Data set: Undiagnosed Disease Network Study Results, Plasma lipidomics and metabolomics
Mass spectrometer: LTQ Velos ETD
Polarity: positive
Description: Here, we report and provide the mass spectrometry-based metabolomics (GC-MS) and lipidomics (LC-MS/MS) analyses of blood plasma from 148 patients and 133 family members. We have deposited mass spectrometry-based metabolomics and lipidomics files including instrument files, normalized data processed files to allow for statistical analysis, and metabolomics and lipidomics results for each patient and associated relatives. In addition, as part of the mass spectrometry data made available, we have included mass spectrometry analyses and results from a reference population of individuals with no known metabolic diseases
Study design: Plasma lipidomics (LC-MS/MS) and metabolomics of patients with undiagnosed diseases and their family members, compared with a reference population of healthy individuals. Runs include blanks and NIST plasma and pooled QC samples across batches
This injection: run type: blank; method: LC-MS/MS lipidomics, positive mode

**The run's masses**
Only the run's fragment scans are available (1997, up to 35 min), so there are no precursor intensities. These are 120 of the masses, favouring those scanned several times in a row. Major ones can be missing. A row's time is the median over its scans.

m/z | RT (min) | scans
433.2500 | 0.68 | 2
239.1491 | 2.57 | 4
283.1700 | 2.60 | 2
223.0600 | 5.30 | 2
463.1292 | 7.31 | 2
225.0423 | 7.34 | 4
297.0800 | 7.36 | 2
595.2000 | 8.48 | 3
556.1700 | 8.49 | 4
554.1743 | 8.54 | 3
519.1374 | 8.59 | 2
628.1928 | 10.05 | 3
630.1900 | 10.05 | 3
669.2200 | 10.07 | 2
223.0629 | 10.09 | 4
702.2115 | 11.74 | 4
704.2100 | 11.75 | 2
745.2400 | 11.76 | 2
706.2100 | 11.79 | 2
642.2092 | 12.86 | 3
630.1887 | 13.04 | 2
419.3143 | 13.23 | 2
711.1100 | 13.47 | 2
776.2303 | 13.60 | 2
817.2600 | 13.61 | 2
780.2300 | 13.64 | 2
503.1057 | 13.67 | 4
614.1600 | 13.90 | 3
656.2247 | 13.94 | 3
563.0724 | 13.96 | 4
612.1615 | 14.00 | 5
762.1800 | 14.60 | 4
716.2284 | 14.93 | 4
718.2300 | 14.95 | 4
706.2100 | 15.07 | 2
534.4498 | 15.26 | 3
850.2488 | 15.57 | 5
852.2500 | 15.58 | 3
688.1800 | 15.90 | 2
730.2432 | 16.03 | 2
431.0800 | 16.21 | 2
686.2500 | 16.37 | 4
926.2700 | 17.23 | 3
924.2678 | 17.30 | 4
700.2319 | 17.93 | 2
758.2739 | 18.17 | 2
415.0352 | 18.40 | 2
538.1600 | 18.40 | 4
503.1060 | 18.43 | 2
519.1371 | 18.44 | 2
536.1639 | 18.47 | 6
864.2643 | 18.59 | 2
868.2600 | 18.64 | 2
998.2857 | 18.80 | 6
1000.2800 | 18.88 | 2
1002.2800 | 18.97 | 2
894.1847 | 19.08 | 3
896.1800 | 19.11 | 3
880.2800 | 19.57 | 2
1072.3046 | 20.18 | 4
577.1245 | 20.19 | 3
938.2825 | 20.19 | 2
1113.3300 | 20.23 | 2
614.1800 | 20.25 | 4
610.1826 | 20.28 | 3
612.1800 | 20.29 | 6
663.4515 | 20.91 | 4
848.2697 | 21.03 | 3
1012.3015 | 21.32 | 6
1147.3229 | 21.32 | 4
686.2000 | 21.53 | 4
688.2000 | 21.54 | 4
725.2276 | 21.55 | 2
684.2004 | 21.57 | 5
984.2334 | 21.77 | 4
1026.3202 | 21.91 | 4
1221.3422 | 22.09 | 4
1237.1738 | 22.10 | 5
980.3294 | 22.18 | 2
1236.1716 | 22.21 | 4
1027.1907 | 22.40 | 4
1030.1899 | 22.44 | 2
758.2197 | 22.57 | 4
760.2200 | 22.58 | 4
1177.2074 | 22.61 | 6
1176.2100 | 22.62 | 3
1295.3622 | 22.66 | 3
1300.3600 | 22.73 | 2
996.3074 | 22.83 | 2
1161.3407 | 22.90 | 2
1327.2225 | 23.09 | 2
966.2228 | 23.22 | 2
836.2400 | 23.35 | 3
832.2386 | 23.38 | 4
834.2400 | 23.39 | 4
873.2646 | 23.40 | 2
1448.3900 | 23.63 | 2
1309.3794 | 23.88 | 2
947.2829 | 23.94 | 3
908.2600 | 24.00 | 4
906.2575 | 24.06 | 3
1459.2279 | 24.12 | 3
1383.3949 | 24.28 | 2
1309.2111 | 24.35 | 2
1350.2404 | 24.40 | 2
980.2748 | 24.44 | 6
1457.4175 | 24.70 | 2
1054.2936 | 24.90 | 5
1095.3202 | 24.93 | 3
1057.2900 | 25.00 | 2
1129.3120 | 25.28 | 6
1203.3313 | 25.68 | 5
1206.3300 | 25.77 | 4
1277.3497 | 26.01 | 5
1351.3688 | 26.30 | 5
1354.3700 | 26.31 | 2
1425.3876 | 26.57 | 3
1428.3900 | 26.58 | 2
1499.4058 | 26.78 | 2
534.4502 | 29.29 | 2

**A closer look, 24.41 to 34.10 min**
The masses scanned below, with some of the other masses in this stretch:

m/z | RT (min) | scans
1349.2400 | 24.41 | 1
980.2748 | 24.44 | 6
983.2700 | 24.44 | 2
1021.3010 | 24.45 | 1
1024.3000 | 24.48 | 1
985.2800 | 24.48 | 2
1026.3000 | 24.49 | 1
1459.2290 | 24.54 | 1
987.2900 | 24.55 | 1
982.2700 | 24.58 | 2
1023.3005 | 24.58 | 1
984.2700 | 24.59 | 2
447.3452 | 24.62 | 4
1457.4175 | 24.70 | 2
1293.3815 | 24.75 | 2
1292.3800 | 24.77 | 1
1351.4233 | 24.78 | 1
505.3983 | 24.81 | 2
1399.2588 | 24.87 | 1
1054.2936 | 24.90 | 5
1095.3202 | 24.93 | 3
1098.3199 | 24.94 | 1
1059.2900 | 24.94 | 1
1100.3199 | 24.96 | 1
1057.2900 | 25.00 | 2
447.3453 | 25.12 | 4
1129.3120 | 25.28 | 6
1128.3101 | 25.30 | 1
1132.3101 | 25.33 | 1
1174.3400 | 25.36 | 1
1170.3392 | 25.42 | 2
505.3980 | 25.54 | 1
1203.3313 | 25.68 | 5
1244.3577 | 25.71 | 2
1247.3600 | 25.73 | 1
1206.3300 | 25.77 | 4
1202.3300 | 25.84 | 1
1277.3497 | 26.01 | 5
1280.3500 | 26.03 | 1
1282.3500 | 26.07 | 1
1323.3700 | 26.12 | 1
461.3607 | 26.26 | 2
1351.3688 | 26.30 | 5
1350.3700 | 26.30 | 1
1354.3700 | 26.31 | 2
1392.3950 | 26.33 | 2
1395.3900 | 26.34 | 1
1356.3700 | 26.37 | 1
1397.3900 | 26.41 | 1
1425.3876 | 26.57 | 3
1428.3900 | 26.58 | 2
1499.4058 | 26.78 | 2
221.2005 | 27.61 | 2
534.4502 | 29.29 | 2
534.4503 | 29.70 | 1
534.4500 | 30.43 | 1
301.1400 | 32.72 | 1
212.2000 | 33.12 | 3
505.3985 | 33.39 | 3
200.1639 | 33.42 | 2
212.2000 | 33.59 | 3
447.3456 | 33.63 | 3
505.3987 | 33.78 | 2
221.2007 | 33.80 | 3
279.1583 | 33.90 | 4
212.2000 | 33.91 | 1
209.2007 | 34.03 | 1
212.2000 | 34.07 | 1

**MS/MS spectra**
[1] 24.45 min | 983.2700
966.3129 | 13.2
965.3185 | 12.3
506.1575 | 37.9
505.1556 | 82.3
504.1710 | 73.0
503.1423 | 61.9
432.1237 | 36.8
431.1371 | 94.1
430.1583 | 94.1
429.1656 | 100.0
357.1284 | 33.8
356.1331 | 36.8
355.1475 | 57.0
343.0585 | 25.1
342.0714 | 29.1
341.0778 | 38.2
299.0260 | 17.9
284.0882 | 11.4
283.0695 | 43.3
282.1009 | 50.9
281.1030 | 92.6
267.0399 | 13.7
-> Reads as siloxane background ion. A better scan would help confirm this.

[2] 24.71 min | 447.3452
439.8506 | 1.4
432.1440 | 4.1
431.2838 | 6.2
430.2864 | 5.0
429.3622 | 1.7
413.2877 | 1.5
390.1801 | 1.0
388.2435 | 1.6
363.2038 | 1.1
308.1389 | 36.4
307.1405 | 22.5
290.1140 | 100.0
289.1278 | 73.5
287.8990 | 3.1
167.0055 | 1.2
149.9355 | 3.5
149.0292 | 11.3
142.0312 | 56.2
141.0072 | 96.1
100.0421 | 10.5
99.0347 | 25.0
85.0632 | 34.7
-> Ion formula probably C28H47O4+. A better scan would help confirm this. Some main peaks are unassigned, so the spectrum may be mixed.

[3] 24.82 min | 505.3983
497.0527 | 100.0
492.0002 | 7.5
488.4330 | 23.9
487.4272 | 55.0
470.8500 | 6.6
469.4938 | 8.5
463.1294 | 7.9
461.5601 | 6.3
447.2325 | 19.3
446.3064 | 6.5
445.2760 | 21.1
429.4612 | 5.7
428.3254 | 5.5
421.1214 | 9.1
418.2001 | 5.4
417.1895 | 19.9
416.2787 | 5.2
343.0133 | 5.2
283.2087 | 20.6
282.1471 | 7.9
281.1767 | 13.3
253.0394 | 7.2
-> Ion formula probably C30H53N2O4+. A better scan would help confirm this. Some main peaks are unassigned, so the spectrum may be mixed.

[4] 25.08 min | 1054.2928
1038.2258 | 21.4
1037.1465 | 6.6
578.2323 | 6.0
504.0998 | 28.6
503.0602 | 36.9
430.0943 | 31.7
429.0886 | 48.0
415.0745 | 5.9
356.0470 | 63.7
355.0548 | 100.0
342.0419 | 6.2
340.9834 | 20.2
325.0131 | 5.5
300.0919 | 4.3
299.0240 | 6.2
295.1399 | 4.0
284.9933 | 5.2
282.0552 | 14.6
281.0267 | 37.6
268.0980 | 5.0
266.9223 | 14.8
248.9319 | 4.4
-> Reads as siloxane background ion. A better scan would help confirm this.

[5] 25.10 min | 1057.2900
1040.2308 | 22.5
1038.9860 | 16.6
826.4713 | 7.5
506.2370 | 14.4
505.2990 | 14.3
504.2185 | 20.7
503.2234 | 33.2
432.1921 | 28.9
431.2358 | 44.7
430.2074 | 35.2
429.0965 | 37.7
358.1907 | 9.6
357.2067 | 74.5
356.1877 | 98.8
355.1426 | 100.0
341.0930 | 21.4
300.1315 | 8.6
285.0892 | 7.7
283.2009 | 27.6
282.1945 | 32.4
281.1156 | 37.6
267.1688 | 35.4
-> Reads as siloxane background ion. A better scan would help confirm this.

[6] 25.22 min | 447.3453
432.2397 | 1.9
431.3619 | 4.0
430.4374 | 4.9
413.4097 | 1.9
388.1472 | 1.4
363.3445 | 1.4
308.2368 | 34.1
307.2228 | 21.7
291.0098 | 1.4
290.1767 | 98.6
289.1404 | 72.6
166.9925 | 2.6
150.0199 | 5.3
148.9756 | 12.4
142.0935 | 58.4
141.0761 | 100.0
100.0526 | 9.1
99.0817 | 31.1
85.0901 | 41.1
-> Ion formula probably C28H47O4+. Some main peaks are unassigned, so the spectrum may be mixed.

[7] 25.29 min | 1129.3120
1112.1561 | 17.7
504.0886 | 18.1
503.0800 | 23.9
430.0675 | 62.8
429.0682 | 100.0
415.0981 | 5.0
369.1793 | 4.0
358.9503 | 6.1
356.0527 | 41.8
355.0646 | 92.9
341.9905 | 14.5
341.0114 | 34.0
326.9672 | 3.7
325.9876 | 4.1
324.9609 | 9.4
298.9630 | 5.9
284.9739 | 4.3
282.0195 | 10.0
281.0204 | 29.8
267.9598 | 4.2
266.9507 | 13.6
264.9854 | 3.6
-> Reads as siloxane background ion. A better scan would help confirm this.

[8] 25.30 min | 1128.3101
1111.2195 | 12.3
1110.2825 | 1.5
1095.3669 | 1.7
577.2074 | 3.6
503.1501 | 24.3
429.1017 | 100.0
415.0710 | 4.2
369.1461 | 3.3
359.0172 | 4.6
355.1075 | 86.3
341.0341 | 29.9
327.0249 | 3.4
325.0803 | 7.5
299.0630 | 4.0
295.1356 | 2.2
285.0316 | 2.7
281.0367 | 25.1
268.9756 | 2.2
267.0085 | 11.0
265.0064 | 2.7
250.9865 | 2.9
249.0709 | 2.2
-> Reads as siloxane background ion. A better scan would help confirm this.

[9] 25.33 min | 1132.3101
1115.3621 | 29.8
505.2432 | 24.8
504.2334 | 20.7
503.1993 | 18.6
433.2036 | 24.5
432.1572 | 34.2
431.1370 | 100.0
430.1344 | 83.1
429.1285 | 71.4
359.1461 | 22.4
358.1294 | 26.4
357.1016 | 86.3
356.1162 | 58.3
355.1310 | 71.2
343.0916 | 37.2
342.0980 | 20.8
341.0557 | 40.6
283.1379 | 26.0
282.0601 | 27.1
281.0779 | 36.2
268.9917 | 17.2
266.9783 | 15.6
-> Reads as siloxane background ion. A better scan would help confirm this.

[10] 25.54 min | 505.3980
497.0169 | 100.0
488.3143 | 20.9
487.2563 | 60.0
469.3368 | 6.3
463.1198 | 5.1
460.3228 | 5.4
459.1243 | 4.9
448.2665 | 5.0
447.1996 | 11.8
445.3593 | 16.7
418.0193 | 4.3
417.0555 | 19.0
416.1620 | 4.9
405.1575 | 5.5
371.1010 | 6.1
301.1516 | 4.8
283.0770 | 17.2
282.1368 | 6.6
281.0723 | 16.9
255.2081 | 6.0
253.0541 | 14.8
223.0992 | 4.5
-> Ion formula probably C30H53N2O4+. A better scan would help confirm this. Some main peaks are unassigned, so the spectrum may be mixed.

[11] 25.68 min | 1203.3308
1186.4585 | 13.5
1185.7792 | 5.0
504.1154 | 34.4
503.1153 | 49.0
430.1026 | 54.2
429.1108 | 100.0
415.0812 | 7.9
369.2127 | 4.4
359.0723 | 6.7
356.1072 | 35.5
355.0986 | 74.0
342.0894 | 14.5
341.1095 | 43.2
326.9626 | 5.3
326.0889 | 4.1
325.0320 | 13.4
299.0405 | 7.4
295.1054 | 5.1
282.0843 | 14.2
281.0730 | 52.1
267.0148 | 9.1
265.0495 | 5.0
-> Reads as siloxane background ion. A better scan would help confirm this.

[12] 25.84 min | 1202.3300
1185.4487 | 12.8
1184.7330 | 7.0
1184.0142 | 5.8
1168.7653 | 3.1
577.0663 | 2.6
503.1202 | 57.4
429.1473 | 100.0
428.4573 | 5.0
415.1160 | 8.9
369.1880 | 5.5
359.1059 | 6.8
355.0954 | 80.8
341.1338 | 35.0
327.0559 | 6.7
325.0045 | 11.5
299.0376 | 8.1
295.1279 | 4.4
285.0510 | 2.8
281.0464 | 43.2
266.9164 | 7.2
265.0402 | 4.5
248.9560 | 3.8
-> Reads as siloxane background ion. A better scan would help confirm this.

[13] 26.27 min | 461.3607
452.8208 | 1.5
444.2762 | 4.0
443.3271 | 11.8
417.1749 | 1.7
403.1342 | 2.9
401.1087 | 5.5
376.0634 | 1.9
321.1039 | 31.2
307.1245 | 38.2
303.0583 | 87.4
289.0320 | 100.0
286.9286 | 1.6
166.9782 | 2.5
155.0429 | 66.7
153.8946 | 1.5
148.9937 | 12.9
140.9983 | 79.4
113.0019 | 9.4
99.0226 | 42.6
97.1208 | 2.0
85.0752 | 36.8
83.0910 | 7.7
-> The ion is C29H49O4+. A better scan would help confirm this. Some main peaks are unassigned, so the spectrum may be mixed.

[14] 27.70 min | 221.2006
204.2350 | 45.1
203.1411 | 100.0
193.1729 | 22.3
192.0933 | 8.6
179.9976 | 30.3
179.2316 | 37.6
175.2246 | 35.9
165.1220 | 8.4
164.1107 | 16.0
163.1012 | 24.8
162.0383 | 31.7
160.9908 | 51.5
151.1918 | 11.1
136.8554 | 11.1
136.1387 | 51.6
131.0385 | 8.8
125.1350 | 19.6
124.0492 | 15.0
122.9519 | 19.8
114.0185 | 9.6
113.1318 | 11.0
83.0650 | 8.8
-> By mass alone: 113.1318 C8H17+. No formula scored well. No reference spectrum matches.

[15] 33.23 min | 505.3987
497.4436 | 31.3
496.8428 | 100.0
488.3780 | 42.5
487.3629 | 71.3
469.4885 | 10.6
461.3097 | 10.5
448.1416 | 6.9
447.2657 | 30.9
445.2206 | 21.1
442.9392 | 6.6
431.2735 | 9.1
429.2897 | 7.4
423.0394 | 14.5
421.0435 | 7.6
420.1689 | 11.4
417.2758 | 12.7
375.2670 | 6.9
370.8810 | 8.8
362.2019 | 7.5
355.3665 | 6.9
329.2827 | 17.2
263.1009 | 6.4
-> Ion formula probably C30H53N2O4+. Some main peaks are unassigned, so the spectrum may be mixed.

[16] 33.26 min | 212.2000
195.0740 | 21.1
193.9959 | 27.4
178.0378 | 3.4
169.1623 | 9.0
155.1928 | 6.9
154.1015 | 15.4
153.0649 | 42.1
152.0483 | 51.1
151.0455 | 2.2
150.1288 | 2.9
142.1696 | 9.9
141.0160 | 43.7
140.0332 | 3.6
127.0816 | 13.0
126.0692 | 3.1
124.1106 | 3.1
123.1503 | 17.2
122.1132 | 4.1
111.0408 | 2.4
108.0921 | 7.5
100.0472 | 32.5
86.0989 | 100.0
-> Ion formula probably C13H26NO+. A better scan would help confirm this. Some main peaks are unassigned, so the spectrum may be mixed.

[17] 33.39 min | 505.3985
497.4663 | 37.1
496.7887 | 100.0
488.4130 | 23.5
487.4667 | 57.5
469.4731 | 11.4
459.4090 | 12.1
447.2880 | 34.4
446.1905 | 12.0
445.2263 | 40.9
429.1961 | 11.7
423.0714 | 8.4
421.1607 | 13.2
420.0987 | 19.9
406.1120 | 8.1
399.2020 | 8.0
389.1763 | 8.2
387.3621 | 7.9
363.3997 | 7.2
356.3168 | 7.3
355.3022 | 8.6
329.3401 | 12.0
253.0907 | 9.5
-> Ion formula probably C30H53N2O4+. A better scan would help confirm this. Some main peaks are unassigned, so the spectrum may be mixed.

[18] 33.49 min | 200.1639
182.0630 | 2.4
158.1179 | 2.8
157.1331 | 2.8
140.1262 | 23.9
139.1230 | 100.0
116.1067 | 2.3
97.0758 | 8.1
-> Ion formula probably C11H22NO2+. The call may need more than this one scan.

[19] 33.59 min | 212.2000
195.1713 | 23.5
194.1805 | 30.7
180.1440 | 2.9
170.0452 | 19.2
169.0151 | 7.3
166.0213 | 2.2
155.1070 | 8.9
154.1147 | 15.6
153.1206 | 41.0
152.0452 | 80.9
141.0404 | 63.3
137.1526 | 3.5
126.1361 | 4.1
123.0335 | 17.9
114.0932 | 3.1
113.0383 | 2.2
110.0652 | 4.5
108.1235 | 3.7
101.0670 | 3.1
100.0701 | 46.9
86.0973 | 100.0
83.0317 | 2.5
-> C13H26NO+; most likely C13H25NO as [M+H]+. No structure assigned. Some main peaks are unassigned, so the spectrum may be mixed.

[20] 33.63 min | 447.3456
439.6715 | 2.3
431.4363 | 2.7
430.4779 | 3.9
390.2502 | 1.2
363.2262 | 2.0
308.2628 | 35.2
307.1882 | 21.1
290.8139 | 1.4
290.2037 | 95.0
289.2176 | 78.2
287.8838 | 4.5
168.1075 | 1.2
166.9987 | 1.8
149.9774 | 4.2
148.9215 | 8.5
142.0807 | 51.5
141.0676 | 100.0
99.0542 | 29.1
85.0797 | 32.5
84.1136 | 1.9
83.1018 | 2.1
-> Ion formula probably C28H47O4+. Some main peaks are unassigned, so the spectrum may be mixed.

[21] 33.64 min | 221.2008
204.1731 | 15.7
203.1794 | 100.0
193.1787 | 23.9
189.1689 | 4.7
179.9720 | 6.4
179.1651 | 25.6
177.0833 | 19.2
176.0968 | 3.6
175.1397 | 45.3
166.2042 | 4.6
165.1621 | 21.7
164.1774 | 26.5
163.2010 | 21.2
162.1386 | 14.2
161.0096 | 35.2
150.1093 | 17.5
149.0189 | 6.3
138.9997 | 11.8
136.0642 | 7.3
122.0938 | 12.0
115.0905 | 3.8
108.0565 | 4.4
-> Ion formula probably C14H25N2+. Some main peaks are unassigned, so the spectrum may be mixed.

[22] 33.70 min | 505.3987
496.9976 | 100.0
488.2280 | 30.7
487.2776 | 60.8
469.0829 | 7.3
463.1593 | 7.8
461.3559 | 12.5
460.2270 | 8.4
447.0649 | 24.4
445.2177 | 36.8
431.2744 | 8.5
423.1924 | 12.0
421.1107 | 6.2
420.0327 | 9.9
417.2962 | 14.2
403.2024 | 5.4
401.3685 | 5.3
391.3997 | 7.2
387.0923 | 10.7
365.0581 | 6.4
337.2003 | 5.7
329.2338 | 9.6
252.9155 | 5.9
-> Ion formula probably C30H53N2O4+. A better scan would help confirm this. Some main peaks are unassigned, so the spectrum may be mixed.

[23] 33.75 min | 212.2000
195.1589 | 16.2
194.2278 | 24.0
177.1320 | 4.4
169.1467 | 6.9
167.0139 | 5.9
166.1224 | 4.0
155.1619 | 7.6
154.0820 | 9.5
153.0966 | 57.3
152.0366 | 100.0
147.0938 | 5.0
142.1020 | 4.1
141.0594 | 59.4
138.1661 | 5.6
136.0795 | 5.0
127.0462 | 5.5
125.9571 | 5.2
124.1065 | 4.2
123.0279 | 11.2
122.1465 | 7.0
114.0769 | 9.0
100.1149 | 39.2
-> Ion formula probably C13H26NO+. Some main peaks are unassigned, so the spectrum may be mixed.

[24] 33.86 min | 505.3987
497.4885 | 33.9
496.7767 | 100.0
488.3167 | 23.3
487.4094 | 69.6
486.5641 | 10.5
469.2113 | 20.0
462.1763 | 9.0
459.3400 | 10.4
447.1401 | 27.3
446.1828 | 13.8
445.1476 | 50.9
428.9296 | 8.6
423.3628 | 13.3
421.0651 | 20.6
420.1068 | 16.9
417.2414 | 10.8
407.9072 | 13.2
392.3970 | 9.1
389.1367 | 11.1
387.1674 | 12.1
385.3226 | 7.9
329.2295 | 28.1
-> Ion formula probably C30H53N2O4+. A better scan would help confirm this. Some main peaks are unassigned, so the spectrum may be mixed.

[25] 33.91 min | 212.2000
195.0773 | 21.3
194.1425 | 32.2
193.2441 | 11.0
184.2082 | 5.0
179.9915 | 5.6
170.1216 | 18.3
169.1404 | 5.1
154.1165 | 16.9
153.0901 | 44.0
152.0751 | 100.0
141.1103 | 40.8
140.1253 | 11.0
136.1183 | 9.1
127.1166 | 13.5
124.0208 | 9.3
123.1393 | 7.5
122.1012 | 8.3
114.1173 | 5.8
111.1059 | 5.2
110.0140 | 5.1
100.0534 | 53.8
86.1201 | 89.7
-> Ion formula probably C13H26NO+. A better scan would help confirm this. Some main peaks are unassigned, so the spectrum may be mixed.

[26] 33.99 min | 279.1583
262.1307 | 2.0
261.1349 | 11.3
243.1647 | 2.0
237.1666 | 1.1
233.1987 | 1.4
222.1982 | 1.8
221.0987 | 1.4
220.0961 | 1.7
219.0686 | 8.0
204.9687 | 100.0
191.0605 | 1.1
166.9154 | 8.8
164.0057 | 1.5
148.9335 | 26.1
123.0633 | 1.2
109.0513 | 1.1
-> The ion is C16H23O4+. A better scan would help confirm this. Some main peaks are unassigned, so the spectrum may be mixed.

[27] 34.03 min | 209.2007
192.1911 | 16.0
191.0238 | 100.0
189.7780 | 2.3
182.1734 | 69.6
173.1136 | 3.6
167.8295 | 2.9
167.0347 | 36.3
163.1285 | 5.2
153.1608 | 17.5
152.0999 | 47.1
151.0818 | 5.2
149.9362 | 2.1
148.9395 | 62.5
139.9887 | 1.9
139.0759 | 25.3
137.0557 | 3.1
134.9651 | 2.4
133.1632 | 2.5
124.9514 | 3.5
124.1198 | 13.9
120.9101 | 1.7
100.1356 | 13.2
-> Reads as siloxane background ion. A better scan would help confirm this.

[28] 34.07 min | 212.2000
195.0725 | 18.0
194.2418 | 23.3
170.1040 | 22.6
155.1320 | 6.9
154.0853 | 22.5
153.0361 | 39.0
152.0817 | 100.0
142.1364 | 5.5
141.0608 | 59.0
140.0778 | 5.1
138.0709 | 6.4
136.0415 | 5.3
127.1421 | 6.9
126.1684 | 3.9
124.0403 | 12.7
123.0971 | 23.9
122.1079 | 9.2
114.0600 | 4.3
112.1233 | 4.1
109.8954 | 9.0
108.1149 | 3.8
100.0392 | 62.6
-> Ion formula probably C13H26NO+. Some main peaks are unassigned, so the spectrum may be mixed.

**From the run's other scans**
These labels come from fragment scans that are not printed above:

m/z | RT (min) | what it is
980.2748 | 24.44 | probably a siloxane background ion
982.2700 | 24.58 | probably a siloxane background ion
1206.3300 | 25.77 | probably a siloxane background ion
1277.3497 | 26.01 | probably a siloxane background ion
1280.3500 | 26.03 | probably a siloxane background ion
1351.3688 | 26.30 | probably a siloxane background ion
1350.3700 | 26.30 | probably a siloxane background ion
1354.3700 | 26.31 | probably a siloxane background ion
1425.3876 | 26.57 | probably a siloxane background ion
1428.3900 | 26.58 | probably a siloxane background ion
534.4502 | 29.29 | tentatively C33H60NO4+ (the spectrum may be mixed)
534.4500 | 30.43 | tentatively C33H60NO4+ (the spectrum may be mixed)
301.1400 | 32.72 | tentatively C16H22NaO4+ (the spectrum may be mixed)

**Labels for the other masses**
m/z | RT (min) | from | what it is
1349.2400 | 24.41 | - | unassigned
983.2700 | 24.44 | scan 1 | probably a siloxane background ion
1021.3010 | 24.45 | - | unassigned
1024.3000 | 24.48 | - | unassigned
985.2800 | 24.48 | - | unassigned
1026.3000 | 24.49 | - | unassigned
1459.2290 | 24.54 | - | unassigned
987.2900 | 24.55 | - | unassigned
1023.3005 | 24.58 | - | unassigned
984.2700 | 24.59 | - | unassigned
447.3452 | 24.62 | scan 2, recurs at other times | tentatively C28H47O4+ (the spectrum may be mixed) (perhaps background, or a peak's tail)
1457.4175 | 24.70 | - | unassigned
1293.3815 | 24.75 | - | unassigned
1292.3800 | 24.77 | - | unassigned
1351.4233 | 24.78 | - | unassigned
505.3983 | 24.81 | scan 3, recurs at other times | tentatively C30H53N2O4+ (the spectrum may be mixed) (perhaps background, or a peak's tail)
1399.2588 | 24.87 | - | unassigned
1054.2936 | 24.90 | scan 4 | probably a siloxane background ion
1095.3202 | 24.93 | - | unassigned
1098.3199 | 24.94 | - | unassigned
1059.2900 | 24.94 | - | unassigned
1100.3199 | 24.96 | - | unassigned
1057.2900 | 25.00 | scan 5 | probably a siloxane background ion
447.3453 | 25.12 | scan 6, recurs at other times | tentatively C28H47O4+ (the spectrum may be mixed) (perhaps background, or a peak's tail)
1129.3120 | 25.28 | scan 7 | probably a siloxane background ion
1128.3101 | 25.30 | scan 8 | probably a siloxane background ion
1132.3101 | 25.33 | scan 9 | probably a siloxane background ion
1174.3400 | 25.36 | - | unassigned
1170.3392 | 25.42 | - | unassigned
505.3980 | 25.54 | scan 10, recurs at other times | tentatively C30H53N2O4+ (the spectrum may be mixed) (perhaps background, or a peak's tail)
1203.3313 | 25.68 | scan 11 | probably a siloxane background ion
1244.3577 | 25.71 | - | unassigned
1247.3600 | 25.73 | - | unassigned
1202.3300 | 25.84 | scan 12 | probably a siloxane background ion
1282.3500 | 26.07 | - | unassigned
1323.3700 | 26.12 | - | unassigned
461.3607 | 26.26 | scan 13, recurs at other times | probably C29H49O4+ (the spectrum may be mixed) (perhaps background, or a peak's tail)
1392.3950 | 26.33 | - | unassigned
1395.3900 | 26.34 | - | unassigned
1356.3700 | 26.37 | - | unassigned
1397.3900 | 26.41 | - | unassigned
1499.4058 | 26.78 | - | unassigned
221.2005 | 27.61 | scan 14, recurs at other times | unassigned (perhaps background, or a peak's tail)
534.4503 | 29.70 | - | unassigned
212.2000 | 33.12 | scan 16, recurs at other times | tentatively C13H26NO+ (the spectrum may be mixed) (perhaps background, or a peak's tail)
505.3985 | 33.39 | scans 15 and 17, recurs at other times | tentatively C30H53N2O4+ (the spectrum may be mixed) (perhaps background, or a peak's tail)
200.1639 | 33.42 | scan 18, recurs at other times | tentatively C11H22NO2+ (perhaps background, or a peak's tail)
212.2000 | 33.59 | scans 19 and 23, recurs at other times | probably C13H25NO [M+H]+ (the spectrum may be mixed) (perhaps background, or a peak's tail)
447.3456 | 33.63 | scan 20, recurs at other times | tentatively C28H47O4+ (the spectrum may be mixed) (perhaps background, or a peak's tail)
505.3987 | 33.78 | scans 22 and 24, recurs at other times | tentatively C30H53N2O4+ (the spectrum may be mixed) (perhaps background, or a peak's tail)
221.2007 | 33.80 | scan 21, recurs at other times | tentatively C14H25N2+ (the spectrum may be mixed) (perhaps background, or a peak's tail)
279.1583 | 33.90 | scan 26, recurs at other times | probably C16H23O4+ (the spectrum may be mixed) (perhaps background, or a peak's tail)
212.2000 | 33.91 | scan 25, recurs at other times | tentatively C13H26NO+ (the spectrum may be mixed) (perhaps background, or a peak's tail)
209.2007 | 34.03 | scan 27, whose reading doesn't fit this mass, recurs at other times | unassigned (perhaps background, or a peak's tail)
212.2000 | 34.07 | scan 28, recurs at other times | tentatively C13H26NO+ (the spectrum may be mixed) (perhaps background, or a peak's tail)